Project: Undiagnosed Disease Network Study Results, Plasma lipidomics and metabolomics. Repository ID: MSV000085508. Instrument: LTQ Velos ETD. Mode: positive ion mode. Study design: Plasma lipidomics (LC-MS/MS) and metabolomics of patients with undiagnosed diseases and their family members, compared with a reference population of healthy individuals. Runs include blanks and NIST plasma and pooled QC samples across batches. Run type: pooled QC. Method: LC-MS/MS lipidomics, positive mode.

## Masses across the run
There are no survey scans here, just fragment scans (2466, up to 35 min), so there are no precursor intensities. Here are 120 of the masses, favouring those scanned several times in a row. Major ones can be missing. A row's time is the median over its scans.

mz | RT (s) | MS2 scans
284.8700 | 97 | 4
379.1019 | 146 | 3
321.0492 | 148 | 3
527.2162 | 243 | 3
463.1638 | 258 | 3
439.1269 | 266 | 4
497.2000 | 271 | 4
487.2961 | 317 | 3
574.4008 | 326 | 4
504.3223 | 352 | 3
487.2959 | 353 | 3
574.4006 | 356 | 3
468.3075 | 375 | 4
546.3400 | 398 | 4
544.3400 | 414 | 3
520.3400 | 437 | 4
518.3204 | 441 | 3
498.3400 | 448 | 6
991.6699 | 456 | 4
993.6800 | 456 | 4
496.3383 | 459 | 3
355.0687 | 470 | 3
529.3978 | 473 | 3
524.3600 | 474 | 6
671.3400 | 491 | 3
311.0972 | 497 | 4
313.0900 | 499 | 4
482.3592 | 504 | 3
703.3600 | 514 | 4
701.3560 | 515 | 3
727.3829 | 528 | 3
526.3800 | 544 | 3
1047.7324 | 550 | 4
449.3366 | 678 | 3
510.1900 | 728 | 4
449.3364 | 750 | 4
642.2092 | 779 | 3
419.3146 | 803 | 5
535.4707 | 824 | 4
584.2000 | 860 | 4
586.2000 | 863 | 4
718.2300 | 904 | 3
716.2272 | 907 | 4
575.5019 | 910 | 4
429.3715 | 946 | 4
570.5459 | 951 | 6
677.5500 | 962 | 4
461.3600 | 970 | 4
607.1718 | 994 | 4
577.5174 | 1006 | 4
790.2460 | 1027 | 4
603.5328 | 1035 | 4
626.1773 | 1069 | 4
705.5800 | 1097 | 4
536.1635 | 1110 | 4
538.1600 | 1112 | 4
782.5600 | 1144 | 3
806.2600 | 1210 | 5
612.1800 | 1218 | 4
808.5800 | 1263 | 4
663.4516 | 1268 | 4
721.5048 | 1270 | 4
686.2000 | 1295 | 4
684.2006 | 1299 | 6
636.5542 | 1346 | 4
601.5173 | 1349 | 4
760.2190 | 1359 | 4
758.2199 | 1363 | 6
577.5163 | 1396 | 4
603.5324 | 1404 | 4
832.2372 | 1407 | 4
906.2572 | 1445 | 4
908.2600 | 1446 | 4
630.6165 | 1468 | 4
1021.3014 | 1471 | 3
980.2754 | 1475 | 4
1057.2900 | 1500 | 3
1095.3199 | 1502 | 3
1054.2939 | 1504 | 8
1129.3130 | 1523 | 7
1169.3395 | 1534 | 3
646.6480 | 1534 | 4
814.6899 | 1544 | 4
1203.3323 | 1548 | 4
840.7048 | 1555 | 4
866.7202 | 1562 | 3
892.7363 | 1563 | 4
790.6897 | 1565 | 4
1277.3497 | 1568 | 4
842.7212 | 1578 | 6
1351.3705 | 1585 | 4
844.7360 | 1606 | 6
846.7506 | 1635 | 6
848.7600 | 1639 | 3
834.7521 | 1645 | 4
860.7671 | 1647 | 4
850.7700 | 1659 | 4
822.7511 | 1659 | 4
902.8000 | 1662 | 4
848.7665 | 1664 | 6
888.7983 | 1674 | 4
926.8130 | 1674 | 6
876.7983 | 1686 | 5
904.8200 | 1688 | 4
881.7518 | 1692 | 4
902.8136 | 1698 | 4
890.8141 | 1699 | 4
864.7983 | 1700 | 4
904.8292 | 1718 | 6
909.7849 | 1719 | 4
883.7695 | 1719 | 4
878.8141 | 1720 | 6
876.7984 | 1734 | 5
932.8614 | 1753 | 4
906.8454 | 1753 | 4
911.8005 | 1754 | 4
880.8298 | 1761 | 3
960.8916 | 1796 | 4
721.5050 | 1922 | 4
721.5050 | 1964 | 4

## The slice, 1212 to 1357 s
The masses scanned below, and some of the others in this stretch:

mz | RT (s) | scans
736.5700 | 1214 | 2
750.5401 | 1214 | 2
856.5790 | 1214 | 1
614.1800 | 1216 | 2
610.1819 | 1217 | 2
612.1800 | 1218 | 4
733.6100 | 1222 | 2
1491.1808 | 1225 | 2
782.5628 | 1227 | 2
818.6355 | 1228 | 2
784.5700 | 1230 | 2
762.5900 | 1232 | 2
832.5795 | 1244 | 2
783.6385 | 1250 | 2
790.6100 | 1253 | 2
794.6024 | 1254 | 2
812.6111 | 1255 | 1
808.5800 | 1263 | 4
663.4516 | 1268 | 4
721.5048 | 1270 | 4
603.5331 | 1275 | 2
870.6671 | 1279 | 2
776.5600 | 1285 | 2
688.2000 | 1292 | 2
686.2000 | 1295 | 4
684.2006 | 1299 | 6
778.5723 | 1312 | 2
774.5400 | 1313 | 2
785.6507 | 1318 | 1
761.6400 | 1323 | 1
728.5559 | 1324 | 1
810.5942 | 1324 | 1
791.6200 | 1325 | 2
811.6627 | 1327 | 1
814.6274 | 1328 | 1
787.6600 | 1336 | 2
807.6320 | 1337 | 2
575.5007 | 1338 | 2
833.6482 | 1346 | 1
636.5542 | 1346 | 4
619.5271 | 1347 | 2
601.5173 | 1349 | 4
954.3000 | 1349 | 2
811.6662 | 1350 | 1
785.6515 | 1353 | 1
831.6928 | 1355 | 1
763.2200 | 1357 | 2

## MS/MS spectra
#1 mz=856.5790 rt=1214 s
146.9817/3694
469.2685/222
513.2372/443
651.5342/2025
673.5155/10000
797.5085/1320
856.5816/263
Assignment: A weak lead: PC 40:6, C48H84NO8P, [M+Na]+.
Peak assignments: m/z 146.9817 C2H5NaO4P+; m/z 513.2372 C27H39NaO6P+; m/z 651.5342 C43H71O4+; m/z 797.5085 C45H75NaO8P+ loss of C3H9N; m/z 856.5816 C48H84NNaO8P+ (precursor)

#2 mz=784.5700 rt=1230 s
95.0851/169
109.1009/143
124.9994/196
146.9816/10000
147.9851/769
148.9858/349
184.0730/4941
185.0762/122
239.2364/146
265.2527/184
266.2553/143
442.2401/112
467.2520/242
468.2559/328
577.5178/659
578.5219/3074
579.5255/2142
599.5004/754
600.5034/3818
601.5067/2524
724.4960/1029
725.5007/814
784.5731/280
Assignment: Likely the lipid PC 34:1 (C42H82NO8P, [M+Na]+). What was isolated is the M+2 isotope of that ion.

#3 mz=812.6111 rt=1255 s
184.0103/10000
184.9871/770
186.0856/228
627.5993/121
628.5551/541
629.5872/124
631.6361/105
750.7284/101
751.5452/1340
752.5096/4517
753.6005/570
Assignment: Ion formula probably C46H87NO8P+. A better scan would help confirm this.

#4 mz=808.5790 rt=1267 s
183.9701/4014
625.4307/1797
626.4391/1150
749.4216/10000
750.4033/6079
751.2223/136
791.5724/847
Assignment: Ion formula probably C44H84NNaO8P+. A better scan would help confirm this. Some main peaks are unassigned, so the spectrum may be mixed.

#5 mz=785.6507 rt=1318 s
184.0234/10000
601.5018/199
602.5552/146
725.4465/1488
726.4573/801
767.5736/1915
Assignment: Ion formula probably C45H90N2O6P+.

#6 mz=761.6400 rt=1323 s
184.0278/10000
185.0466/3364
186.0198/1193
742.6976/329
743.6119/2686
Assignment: Ion formula probably C43H88N2O6P+. What was isolated is the M+2 isotope of that ion.

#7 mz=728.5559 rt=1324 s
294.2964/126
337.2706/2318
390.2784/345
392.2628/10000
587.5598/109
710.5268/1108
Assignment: Ion formula probably C41H79NO7P+. A better scan would help confirm this.

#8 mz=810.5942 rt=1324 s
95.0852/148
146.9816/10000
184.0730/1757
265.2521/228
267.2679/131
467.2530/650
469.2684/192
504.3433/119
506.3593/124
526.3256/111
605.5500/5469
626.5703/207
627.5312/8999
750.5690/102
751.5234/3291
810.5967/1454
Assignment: The ion is C44H86NNaO8P+. A better scan would help confirm this.
Peak assignments: m/z 146.9816 C2H5NaO4P+; m/z 467.2530 C23H41NaO6P+; m/z 605.5500 C39H73O4+; m/z 751.5234 C41H77NaO8P+ loss of C3H9N; m/z 810.5967 C44H86NNaO8P+ (precursor)

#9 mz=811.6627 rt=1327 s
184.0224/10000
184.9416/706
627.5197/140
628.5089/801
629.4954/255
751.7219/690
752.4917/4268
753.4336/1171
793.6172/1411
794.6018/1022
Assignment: Ion formula probably C47H92N2O6P+. A better scan would help confirm this.

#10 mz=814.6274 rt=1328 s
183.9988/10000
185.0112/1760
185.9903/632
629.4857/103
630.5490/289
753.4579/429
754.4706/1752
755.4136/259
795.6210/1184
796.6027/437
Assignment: Ion formula probably C46H89NO8P+. A better scan would help confirm this.

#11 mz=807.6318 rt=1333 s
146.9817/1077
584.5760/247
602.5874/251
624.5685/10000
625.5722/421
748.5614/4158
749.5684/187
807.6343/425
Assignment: A weak lead: SM 40:2;O2, C45H89N2O6P, [M+Na]+.
Peak assignments: m/z 146.9817 C2H5NaO4P+; m/z 748.5614 C42H80NNaO6P+ loss of C3H9N; m/z 807.6343 C45H89N2NaO6P+ (precursor)

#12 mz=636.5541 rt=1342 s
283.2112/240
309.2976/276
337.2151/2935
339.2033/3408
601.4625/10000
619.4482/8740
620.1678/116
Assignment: The ion is C39H74NO5+. A better scan would help confirm this. Some main peaks are unassigned, so the spectrum may be mixed.

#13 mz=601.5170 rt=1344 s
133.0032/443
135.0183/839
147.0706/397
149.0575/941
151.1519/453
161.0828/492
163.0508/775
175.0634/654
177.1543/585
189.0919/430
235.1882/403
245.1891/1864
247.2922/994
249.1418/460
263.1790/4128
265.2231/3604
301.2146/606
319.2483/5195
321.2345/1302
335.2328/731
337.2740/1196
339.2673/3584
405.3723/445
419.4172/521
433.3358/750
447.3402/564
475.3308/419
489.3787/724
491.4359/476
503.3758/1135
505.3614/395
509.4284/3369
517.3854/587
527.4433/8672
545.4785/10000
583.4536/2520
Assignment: Ion formula probably C39H69O4+. Some main peaks are unassigned, so the spectrum may be mixed.

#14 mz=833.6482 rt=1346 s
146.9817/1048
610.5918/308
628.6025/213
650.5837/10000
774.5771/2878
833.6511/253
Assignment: Likely the lipid SM 42:3;O2 (C47H91N2O6P, [M+Na]+).
Peak assignments: m/z 146.9817 C2H5NaO4P+; m/z 774.5771 C44H82NNaO6P+ loss of C3H9N; m/z 833.6511 C47H91N2NaO6P+ (precursor)

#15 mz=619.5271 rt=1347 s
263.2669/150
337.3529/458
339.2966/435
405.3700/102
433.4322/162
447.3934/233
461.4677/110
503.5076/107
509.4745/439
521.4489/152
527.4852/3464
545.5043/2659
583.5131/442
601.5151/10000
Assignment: The ion is C39H71O5+. A better scan would help confirm this.

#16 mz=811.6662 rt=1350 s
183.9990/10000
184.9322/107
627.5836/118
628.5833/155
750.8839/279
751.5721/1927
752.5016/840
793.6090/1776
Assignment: Comes out with scan 14, and together they fit one molecule, C47H91N2O6P, as [M+Na]+ there and [M+H]+ here. So this ion is probably C47H92N2O6P+.

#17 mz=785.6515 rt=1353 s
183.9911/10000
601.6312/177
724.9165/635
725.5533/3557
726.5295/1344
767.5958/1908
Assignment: Likely the lipid SM 40:2;O2 (C45H89N2O6P, [M+H]+). A better scan would help confirm this.
Peak assignments: m/z 183.9911 C7H5O4P+•

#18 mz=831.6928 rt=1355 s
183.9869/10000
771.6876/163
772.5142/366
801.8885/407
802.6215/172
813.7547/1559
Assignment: Ion formula probably C47H96N2O7P+. A better scan would help confirm this.

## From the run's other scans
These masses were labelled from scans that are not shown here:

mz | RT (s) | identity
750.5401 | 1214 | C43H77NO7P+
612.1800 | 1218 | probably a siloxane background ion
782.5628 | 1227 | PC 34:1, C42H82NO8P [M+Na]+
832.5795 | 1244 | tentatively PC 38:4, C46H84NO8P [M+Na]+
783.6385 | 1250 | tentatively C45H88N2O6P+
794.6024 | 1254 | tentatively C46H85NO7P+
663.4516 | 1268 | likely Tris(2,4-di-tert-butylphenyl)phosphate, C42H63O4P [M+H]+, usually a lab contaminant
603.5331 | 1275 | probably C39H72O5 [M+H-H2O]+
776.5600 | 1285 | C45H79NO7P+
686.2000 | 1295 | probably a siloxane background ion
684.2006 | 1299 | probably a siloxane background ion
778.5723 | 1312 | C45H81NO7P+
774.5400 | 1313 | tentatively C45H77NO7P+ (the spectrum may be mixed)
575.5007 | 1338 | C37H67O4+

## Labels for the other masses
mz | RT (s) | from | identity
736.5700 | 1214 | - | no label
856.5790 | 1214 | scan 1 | tentatively PC 40:6, C48H84NO8P [M+Na]+
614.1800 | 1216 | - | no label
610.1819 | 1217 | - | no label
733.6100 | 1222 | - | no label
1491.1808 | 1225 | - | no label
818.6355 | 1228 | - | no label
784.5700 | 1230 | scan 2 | perhaps an isotope peak of C42H82NNaO8P+
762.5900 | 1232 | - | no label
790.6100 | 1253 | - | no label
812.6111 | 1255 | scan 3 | tentatively C46H87NO8P+
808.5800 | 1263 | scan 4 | tentatively C44H84NNaO8P+ (the spectrum may be mixed)
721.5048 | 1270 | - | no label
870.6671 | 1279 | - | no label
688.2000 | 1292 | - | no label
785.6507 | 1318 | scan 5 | tentatively C45H90N2O6P+
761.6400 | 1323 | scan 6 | perhaps an isotope peak of C43H88N2O6P+
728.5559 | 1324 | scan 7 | tentatively C41H79NO7P+
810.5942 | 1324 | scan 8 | probably C44H86NNaO8P+
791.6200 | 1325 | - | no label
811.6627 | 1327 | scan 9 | tentatively C47H92N2O6P+
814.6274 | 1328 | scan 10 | tentatively C46H89NO8P+
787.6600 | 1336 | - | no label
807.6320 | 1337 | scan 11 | tentatively SM 40:2;O2, C45H89N2O6P [M+Na]+
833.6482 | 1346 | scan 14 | likely SM 42:3;O2, C47H91N2O6P [M+Na]+
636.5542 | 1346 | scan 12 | probably C39H74NO5+ (the spectrum may be mixed)
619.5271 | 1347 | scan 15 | probably C39H71O5+
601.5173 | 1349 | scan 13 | tentatively C39H69O4+ (the spectrum may be mixed)
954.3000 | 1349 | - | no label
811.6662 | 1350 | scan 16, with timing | probably [M+H]+ of the molecule that gives 833.6482 (likely SM 42:3;O2)
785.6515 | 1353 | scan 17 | likely SM 40:2;O2, C45H89N2O6P [M+H]+
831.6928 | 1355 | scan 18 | tentatively C47H96N2O7P+
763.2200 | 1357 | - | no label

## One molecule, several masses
- At 1346 s, 2 masses probably come from one molecule, likely SM 42:3;O2 (C47H91N2O6P): 833.6482 [M+Na]+ and 811.6662 [M+H]+.